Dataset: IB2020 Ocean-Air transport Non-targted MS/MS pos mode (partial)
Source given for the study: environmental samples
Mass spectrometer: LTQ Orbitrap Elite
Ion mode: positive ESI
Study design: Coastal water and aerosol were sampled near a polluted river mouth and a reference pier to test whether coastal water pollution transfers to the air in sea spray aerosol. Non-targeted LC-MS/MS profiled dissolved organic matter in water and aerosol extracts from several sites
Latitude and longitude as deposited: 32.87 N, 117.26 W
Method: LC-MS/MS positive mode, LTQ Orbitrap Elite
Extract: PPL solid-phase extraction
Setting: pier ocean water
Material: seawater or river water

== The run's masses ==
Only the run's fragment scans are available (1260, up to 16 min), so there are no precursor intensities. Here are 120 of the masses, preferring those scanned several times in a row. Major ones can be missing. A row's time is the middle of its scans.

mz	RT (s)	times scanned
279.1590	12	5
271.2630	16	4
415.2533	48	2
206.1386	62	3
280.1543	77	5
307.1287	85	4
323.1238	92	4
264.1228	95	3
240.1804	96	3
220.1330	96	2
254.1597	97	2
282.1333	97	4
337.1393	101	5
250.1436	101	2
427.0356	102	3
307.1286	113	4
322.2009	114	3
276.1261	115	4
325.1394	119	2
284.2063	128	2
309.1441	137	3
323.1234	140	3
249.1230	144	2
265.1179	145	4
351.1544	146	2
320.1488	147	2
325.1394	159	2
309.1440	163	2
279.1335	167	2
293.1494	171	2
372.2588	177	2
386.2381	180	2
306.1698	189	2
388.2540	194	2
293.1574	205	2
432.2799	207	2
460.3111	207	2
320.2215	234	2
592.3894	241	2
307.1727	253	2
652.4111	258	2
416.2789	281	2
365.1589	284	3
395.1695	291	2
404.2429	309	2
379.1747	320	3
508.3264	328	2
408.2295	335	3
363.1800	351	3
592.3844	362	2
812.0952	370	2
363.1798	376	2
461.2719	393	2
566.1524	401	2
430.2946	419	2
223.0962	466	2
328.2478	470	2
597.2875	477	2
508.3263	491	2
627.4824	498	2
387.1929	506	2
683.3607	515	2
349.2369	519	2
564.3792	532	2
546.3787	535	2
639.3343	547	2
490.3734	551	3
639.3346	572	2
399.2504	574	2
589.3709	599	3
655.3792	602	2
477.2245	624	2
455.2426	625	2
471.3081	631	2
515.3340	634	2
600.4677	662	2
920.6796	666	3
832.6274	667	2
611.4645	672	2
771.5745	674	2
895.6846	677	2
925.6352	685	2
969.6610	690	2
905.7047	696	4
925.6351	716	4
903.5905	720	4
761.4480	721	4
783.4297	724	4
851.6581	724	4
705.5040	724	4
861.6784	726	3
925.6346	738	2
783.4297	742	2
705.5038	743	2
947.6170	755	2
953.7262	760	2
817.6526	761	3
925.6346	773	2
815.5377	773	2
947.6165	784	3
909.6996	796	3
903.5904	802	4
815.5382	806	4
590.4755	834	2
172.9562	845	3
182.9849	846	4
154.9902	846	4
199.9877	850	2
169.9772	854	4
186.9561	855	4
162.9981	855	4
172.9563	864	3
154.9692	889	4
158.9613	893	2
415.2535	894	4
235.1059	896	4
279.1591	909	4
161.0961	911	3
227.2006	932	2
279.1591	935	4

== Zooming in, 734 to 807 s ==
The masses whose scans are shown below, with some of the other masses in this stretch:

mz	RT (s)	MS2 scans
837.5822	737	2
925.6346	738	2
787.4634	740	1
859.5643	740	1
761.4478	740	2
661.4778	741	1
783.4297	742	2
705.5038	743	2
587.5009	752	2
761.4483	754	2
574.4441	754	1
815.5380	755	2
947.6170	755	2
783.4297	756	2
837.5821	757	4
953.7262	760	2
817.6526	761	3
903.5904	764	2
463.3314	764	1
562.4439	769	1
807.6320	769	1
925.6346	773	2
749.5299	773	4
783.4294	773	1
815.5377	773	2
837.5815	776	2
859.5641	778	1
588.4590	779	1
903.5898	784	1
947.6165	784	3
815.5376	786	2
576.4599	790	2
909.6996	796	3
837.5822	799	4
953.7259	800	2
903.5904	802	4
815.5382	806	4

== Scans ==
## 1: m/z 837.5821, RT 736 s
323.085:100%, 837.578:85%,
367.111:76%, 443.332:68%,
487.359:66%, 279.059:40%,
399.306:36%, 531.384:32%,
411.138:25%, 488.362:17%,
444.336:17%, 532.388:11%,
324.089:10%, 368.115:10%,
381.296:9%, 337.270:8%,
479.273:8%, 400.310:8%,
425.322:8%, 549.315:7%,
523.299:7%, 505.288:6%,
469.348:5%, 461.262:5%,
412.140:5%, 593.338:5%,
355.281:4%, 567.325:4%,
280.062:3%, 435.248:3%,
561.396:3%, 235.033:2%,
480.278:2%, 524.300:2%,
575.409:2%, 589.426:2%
Ion formula probably C42H87NaO12P+.
Chance of each structure for C42H87O12P [M+Na]+:
  CCCCCCCCCCCCCOCCOCCOCCOCCOP(=O)(O)OCCOCCOCCOCCOCCCCCCCCCCCCC (in silico) 0.10
  CCCCCCCCCCCCCOCCOCCOCCOCCOCCOP(=O)(O)OCCOCCOCCOCCCCCCCCCCCCC (in silico) 0.03
  other 0.87
Peak assignments:
  279.059: C8H17NaO7P+
  323.085: C10H21NaO8P+
  337.270: C19H38NaO3+
  355.281: C19H40NaO4+
  367.111: C12H25NaO9P+
  381.296: C21H42NaO4+
  399.306: C21H44NaO5+
  411.138: C14H29NaO10P+
  425.322: C23H46NaO5+
  443.332: C23H48NaO6+
  461.262: C21H43NaO7P+
  469.348: C25H50NaO6+
  479.273: C21H45NaO8P+
  487.359: C25H52NaO7+
  505.288: C23H47NaO8P+
  523.299: C23H49NaO9P+
  531.384: C27H56NaO8+
  549.315: C25H51NaO9P+
  593.338: C27H55NaO10P+
  837.578: C42H87NaO12P+ precursor

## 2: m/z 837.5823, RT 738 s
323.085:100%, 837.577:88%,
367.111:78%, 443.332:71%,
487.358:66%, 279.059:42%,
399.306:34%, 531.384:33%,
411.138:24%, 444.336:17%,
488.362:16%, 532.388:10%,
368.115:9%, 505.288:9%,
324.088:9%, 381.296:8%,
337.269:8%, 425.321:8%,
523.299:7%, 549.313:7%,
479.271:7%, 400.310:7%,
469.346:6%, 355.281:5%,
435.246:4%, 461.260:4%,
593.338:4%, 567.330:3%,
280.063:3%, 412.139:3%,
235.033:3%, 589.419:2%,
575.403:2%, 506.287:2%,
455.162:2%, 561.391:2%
Ion formula probably C42H87NaO12P+.
Chance of each structure for C42H87O12P [M+Na]+:
  CCCCCCCCCCCCCOCCOCCOCCOCCOP(=O)(O)OCCOCCOCCOCCOCCCCCCCCCCCCC (in silico) 0.10
  CCCCCCCCCCCCCOCCOCCOCCOCCOCCOP(=O)(O)OCCOCCOCCOCCCCCCCCCCCCC (in silico) 0.03
  other 0.87
Peak assignments:
  279.059: C8H17NaO7P+
  323.085: C10H21NaO8P+
  337.269: C19H38NaO3+
  355.281: C19H40NaO4+
  367.111: C12H25NaO9P+
  381.296: C21H42NaO4+
  399.306: C21H44NaO5+
  411.138: C14H29NaO10P+
  425.321: C23H46NaO5+
  443.332: C23H48NaO6+
  469.346: C25H50NaO6+
  479.271: C21H45NaO8P+
  487.358: C25H52NaO7+
  505.288: C23H47NaO8P+
  523.299: C23H49NaO9P+
  531.384: C27H56NaO8+
  549.313: C25H51NaO9P+
  837.577: C42H87NaO12P+ precursor

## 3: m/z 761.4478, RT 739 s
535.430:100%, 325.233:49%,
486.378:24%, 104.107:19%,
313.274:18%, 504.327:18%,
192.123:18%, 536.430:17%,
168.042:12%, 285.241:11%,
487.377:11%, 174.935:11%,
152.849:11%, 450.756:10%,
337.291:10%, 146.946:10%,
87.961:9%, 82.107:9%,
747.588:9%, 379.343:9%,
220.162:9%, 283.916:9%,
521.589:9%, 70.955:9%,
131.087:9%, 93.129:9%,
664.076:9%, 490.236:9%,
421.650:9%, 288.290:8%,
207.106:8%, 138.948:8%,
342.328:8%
Ion C37H70NaO12S+, likely [M+Na]+ of C37H70O12S; structure open. A better scan would help confirm this.
Peak assignments:
  131.087: C7H15S+
  285.241: C17H33O3+
  325.233: C17H34NaO4+
  337.291: C22H41S+

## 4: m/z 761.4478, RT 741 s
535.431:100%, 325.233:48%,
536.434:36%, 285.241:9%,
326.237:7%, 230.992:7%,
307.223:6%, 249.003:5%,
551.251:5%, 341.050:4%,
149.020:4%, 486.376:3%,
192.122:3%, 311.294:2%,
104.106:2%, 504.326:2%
Tentatively the lipid SQDG 28:0 (C37H70O12S, [M+Na]+).
Peak assignments:
  230.992: C6H8NaO6S+
  249.003: C6H10NaO7S+
  285.241: C17H33O3+
  307.223: C17H32NaO3+
  325.233: C17H34NaO4+
  535.431: C31H60NaO5+

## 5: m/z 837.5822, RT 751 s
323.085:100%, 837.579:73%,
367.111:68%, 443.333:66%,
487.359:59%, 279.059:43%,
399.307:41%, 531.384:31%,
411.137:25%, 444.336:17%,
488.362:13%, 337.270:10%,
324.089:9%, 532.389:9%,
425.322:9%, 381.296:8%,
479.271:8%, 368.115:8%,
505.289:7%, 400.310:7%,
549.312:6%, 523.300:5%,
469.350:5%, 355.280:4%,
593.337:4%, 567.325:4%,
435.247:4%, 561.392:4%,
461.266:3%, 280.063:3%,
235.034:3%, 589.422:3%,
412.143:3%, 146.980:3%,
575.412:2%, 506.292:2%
Ion formula probably C42H87NaO12P+.
Chance of each structure for C42H87O12P [M+Na]+:
  CCCCCCCCCCCCCOCCOCCOCCOCCOP(=O)(O)OCCOCCOCCOCCOCCCCCCCCCCCCC (in silico) 0.10
  CCCCCCCCCCCCCOCCOCCOCCOCCOCCOP(=O)(O)OCCOCCOCCOCCCCCCCCCCCCC (in silico) 0.03
  other 0.87
Peak assignments:
  279.059: C8H17NaO7P+
  323.085: C10H21NaO8P+
  337.270: C19H38NaO3+
  355.280: C19H40NaO4+
  367.111: C12H25NaO9P+
  381.296: C21H42NaO4+
  399.307: C21H44NaO5+
  411.137: C14H29NaO10P+
  425.322: C23H46NaO5+
  443.333: C23H48NaO6+
  479.271: C21H45NaO8P+
  487.359: C25H52NaO7+
  505.289: C23H47NaO8P+
  531.384: C27H56NaO8+
  567.325: C25H53NaO10P+
  837.579: C42H87NaO12P+ precursor

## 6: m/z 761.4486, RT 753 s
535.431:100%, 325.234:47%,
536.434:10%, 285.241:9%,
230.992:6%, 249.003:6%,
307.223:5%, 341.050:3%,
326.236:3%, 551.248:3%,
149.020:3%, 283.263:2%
Tentatively the lipid SQDG 28:0 (C37H70O12S, [M+Na]+).
Peak assignments:
  249.003: C6H10NaO7S+
  285.241: C17H33O3+
  307.223: C17H32NaO3+
  325.234: C17H34NaO4+
  535.431: C31H60NaO5+

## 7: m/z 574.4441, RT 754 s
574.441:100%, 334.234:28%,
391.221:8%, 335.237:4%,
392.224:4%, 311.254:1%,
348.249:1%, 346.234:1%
Ion C33H61NNaO5+, likely [M+Na]+ of C33H61NO5; structure open.
Chance of each structure for C33H61NO5 [M+Na]+:
  CC(C)CCCCCCCC=CCCC(=O)OC(CCCCCCCCCCC(C)C)CC(=O)NCC(=O)O 0.24
  2-[8-[(Z)-pentadec-9-enoyl]oxyhexadecanoylamino]acetic acid, CCCCCC=CCCCCCCCC(=O)OC(CCCCCCCC)CCCCCCC(=O)NCC(=O)O 0.13
  other 0.63
Peak assignments:
  311.254: C17H36NaO3+
  334.234: C18H33NNaO3+
  574.441: C33H61NNaO5+ precursor

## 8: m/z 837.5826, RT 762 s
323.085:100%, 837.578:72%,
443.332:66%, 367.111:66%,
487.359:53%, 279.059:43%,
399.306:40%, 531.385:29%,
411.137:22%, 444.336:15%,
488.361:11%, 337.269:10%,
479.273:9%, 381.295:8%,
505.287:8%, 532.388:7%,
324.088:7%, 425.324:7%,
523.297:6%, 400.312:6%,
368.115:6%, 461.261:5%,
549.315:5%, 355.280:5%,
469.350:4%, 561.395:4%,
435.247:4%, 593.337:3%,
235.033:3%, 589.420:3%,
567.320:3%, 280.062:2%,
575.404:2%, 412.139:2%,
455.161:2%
Ion formula probably C42H87NaO12P+.
Chance of each structure for C42H87O12P [M+Na]+:
  CCCCCCCCCCCCCOCCOCCOCCOCCOP(=O)(O)OCCOCCOCCOCCOCCCCCCCCCCCCC (in silico) 0.10
  CCCCCCCCCCCCCOCCOCCOCCOCCOCCOP(=O)(O)OCCOCCOCCOCCCCCCCCCCCCC (in silico) 0.03
  other 0.87
Peak assignments:
  279.059: C8H17NaO7P+
  323.085: C10H21NaO8P+
  337.269: C19H38NaO3+
  355.280: C19H40NaO4+
  367.111: C12H25NaO9P+
  381.295: C21H42NaO4+
  399.306: C21H44NaO5+
  411.137: C14H29NaO10P+
  425.324: C25H45O5+
  443.332: C23H48NaO6+
  461.261: C21H43NaO7P+
  479.273: C21H45NaO8P+
  487.359: C25H52NaO7+
  505.287: C23H47NaO8P+
  523.297: C23H49NaO9P+
  549.315: C25H51NaO9P+
  837.578: C42H87NaO12P+ precursor

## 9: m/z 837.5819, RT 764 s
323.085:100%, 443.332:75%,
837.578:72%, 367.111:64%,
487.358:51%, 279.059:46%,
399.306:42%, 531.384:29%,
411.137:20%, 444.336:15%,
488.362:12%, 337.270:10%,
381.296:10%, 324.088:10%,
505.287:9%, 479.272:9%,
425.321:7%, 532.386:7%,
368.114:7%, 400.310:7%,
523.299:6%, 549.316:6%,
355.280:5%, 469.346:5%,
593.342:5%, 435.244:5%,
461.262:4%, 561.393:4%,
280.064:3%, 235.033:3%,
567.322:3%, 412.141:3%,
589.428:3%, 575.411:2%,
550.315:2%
Ion formula probably C42H87NaO12P+.
Chance of each structure for C42H87O12P [M+Na]+:
  CCCCCCCCCCCCCOCCOCCOCCOCCOP(=O)(O)OCCOCCOCCOCCOCCCCCCCCCCCCC (in silico) 0.10
  CCCCCCCCCCCCCOCCOCCOCCOCCOCCOP(=O)(O)OCCOCCOCCOCCCCCCCCCCCCC (in silico) 0.03
  other 0.87
Peak assignments:
  279.059: C8H17NaO7P+
  323.085: C10H21NaO8P+
  337.270: C19H38NaO3+
  355.280: C19H40NaO4+
  367.111: C12H25NaO9P+
  381.296: C21H42NaO4+
  399.306: C21H44NaO5+
  411.137: C14H29NaO10P+
  425.321: C23H46NaO5+
  443.332: C23H48NaO6+
  469.346: C25H50NaO6+
  479.272: C21H45NaO8P+
  487.358: C25H52NaO7+
  505.287: C23H47NaO8P+
  523.299: C23H49NaO9P+
  531.384: C27H56NaO8+
  837.578: C42H87NaO12P+ precursor

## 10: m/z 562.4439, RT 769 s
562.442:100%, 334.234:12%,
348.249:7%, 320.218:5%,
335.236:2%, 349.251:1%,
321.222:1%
Ion C32H61NNaO5+, likely [M+Na]+ of C32H61NO5; structure open. Likely class: Carboxylic acids and derivatives.
Chance of each structure for C32H61NO5 [M+Na]+:
  2-(8-tetradecanoyloxyhexadecanoylamino)acetic acid, CCCCCCCCCCCCCC(=O)OC(CCCCCCCC)CCCCCCC(=O)NCC(=O)O 0.14
  CC(C)CCCCCCCCCCC(=O)OC(CCCCCCCCCCC(C)C)CC(=O)NCC(=O)O 0.07
  CCCCCCCCCCCCCC(=O)OC(CCCCCCCCCCCCC)CC(=O)NCC(=O)O (in silico) 0.06
  other 0.73
Peak assignments:
  320.218: C17H31NNaO3+
  334.234: C18H33NNaO3+
  348.249: C19H35NNaO3+
  562.442: C32H61NNaO5+ precursor

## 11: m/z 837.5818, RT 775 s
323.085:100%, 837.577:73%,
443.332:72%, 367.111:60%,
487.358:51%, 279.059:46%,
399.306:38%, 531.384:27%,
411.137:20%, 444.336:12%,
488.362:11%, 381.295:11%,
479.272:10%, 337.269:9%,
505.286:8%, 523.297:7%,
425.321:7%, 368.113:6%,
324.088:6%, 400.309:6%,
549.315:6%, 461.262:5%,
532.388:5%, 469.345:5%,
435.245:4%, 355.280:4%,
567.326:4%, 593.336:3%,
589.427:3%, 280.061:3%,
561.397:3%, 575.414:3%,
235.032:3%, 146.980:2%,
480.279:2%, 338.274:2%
Ion formula probably C42H87NaO12P+.
Chance of each structure for C42H87O12P [M+Na]+:
  CCCCCCCCCCCCCOCCOCCOCCOCCOP(=O)(O)OCCOCCOCCOCCOCCCCCCCCCCCCC (in silico) 0.10
  CCCCCCCCCCCCCOCCOCCOCCOCCOCCOP(=O)(O)OCCOCCOCCOCCCCCCCCCCCCC (in silico) 0.03
  other 0.87
Peak assignments:
  279.059: C8H17NaO7P+
  337.269: C19H38NaO3+
  381.295: C21H42NaO4+
  399.306: C21H44NaO5+
  425.321: C23H46NaO5+
  435.245: C19H41NaO7P+
  443.332: C23H48NaO6+
  461.262: C21H43NaO7P+
  479.272: C21H45NaO8P+
  487.358: C25H52NaO7+
  505.286: C23H47NaO8P+
  523.297: C23H49NaO9P+
  531.384: C27H56NaO8+
  549.315: C25H51NaO9P+
  837.577: C42H87NaO12P+ precursor

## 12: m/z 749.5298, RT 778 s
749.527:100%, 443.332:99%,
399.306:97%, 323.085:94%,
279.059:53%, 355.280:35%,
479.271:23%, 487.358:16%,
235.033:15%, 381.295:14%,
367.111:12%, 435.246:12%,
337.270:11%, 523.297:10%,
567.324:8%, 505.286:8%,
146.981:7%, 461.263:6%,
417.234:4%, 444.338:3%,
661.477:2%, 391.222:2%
Formula candidates: C38H79NaO10P+ 0.22.

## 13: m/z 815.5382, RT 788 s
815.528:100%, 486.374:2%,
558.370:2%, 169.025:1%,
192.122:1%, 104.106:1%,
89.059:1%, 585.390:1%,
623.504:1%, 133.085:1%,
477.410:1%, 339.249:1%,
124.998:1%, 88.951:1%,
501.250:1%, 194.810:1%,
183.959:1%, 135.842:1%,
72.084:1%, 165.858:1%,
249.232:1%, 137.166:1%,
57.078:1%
By mass alone: 133.085 C6H13O3+, 104.106 C5H14NO+, 89.059 C4H9O2+. Often a marker: 133.085 (polyethylene glycol unit), 104.106 (choline), 89.059 (polyethylene glycol unit); isomers are possible.

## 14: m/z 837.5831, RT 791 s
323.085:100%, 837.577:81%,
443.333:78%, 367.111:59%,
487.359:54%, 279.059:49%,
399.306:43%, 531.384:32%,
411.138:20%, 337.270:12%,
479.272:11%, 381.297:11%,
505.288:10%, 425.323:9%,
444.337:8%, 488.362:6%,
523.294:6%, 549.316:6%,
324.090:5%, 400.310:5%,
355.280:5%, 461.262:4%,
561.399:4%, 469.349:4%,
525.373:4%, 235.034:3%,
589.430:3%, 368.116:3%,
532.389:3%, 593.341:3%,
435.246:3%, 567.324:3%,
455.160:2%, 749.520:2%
Ion formula probably C42H87NaO12P+.
Chance of each structure for C42H87O12P [M+Na]+:
  CCCCCCCCCCCCCOCCOCCOCCOCCOP(=O)(O)OCCOCCOCCOCCOCCCCCCCCCCCCC (in silico) 0.10
  CCCCCCCCCCCCCOCCOCCOCCOCCOCCOP(=O)(O)OCCOCCOCCOCCCCCCCCCCCCC (in silico) 0.03
  other 0.87
Peak assignments:
  279.059: C8H17NaO7P+
  323.085: C10H21NaO8P+
  337.270: C19H38NaO3+
  355.280: C19H40NaO4+
  367.111: C12H25NaO9P+
  381.297: C21H42NaO4+
  399.306: C21H44NaO5+
  411.138: C14H29NaO10P+
  443.333: C23H48NaO6+
  461.262: C21H43NaO7P+
  479.272: C21H45NaO8P+
  505.288: C23H47NaO8P+
  531.384: C27H56NaO8+
  837.577: C42H87NaO12P+ precursor

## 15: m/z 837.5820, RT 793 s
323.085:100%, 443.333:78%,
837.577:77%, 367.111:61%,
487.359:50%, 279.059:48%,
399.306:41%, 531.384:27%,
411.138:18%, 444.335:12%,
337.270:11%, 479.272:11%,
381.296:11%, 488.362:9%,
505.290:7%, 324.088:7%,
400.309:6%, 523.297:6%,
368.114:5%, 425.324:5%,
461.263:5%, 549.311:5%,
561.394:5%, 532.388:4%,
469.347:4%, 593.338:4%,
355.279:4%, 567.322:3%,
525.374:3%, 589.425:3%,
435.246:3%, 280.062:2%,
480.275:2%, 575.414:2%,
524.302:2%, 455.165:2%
Ion formula probably C42H87NaO12P+.
Chance of each structure for C42H87O12P [M+Na]+:
  CCCCCCCCCCCCCOCCOCCOCCOCCOP(=O)(O)OCCOCCOCCOCCOCCCCCCCCCCCCC (in silico) 0.10
  CCCCCCCCCCCCCOCCOCCOCCOCCOCCOP(=O)(O)OCCOCCOCCOCCCCCCCCCCCCC (in silico) 0.03
  other 0.87
Peak assignments:
  279.059: C8H17NaO7P+
  323.085: C10H21NaO8P+
  337.270: C19H38NaO3+
  367.111: C12H25NaO9P+
  381.296: C21H42NaO4+
  399.306: C21H44NaO5+
  411.138: C14H29NaO10P+
  425.324: C25H45O5+
  443.333: C23H48NaO6+
  469.347: C25H50NaO6+
  479.272: C21H45NaO8P+
  487.359: C25H52NaO7+
  523.297: C23H49NaO9P+
  531.384: C27H56NaO8+
  561.394: C28H58NaO9+
  837.577: C42H87NaO12P+ precursor

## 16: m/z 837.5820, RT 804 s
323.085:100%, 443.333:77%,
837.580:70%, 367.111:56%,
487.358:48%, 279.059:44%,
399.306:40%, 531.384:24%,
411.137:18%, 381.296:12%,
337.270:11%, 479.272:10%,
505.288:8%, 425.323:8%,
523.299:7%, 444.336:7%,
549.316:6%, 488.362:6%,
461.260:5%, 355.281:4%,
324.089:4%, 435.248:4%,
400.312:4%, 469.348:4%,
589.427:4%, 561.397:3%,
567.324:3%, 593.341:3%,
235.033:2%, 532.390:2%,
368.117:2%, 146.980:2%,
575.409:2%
Ion formula probably C42H87NaO12P+.
Chance of each structure for C42H87O12P [M+Na]+:
  CCCCCCCCCCCCCOCCOCCOCCOCCOP(=O)(O)OCCOCCOCCOCCOCCCCCCCCCCCCC (in silico) 0.10
  CCCCCCCCCCCCCOCCOCCOCCOCCOCCOP(=O)(O)OCCOCCOCCOCCCCCCCCCCCCC (in silico) 0.03
  other 0.87
Peak assignments:
  279.059: C8H17NaO7P+
  323.085: C10H21NaO8P+
  337.270: C19H38NaO3+
  355.281: C19H40NaO4+
  367.111: C12H25NaO9P+
  381.296: C21H42NaO4+
  399.306: C21H44NaO5+
  443.333: C23H48NaO6+
  479.272: C21H45NaO8P+
  487.358: C25H52NaO7+
  505.288: C23H47NaO8P+
  523.299: C23H49NaO9P+
  531.384: C27H56NaO8+
  837.580: C42H87NaO12P+ precursor

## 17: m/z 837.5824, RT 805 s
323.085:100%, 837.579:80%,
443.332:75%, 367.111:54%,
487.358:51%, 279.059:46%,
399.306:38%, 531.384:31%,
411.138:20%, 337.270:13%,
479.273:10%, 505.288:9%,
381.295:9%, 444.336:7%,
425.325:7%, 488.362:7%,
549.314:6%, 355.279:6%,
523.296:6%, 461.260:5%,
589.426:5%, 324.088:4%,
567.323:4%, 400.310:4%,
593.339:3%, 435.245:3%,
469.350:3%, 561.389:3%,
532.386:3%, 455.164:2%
Ion formula probably C42H87NaO12P+.
Chance of each structure for C42H87O12P [M+Na]+:
  CCCCCCCCCCCCCOCCOCCOCCOCCOP(=O)(O)OCCOCCOCCOCCOCCCCCCCCCCCCC (in silico) 0.10
  CCCCCCCCCCCCCOCCOCCOCCOCCOCCOP(=O)(O)OCCOCCOCCOCCCCCCCCCCCCC (in silico) 0.03
  other 0.87
Peak assignments:
  279.059: C8H17NaO7P+
  323.085: C10H21NaO8P+
  337.270: C19H38NaO3+
  355.279: C19H40NaO4+
  367.111: C12H25NaO9P+
  381.295: C21H42NaO4+
  399.306: C21H44NaO5+
  425.325: C25H45O5+
  443.332: C23H48NaO6+
  461.260: C21H43NaO7P+
  479.273: C21H45NaO8P+
  487.358: C25H52NaO7+
  505.288: C23H47NaO8P+
  531.384: C27H56NaO8+
  549.314: C25H51NaO9P+
  567.323: C25H53NaO10P+
  837.579: C42H87NaO12P+ precursor

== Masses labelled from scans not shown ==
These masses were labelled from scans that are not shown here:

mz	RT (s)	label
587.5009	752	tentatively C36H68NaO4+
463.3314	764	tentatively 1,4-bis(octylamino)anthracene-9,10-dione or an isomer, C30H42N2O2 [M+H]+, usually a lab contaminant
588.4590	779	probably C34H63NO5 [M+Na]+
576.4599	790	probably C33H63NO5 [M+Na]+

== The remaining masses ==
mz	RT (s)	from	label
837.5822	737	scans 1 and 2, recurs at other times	tentatively C42H87NaO12P+ (perhaps background, or a peak's tail)
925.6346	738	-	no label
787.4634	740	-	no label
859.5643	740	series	probably an ethoxylated polymer, one of a series 44.026 Da apart in neutral mass
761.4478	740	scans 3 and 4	tentatively SQDG 28:0, C37H70O12S [M+Na]+
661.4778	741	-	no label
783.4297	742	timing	probably [M+2Na-H]+ of the molecule that gives 761.4478 (tentatively SQDG 28:0)
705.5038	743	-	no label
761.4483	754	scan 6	tentatively SQDG 28:0, C37H70O12S [M+Na]+
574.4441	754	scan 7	probably C33H61NO5 [M+Na]+
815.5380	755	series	probably an ethoxylated polymer, one of a series 44.026 Da apart in neutral mass
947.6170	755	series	probably an ethoxylated polymer, one of a series 44.026 Da apart in neutral mass
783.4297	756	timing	probably [M+2Na-H]+ of the molecule that gives 761.4483 (tentatively SQDG 28:0)
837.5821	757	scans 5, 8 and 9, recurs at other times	tentatively C42H87NaO12P+ (perhaps background, or a peak's tail)
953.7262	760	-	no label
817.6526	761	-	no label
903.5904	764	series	probably an ethoxylated polymer, one of a series 44.026 Da apart in neutral mass
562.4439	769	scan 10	probably C32H61NO5 [M+Na]+
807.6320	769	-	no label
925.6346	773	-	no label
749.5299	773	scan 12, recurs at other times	no label (perhaps background, or a peak's tail)
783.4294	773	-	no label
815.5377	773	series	probably an ethoxylated polymer, one of a series 44.026 Da apart in neutral mass
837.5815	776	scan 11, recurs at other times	tentatively C42H87NaO12P+ (perhaps background, or a peak's tail)
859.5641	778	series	probably an ethoxylated polymer, one of a series 44.026 Da apart in neutral mass
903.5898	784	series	probably an ethoxylated polymer, one of a series 44.026 Da apart in neutral mass
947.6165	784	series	probably an ethoxylated polymer, one of a series 44.026 Da apart in neutral mass
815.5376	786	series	probably an ethoxylated polymer, one of a series 44.026 Da apart in neutral mass
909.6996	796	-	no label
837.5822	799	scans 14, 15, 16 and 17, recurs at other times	tentatively C42H87NaO12P+ (perhaps background, or a peak's tail)
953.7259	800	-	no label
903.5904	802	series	probably an ethoxylated polymer, one of a series 44.026 Da apart in neutral mass
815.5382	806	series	probably an ethoxylated polymer, one of a series 44.026 Da apart in neutral mass

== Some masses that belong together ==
- At 740 s, 2 masses probably come from one molecule, tentatively SQDG 28:0 (C37H70O12S): 761.4478 [M+Na]+ and 783.4297 [M+2Na-H]+.
- At 754 s, 2 masses probably come from one molecule, tentatively SQDG 28:0 (C37H70O12S): 761.4483 [M+Na]+ and 783.4297 [M+2Na-H]+.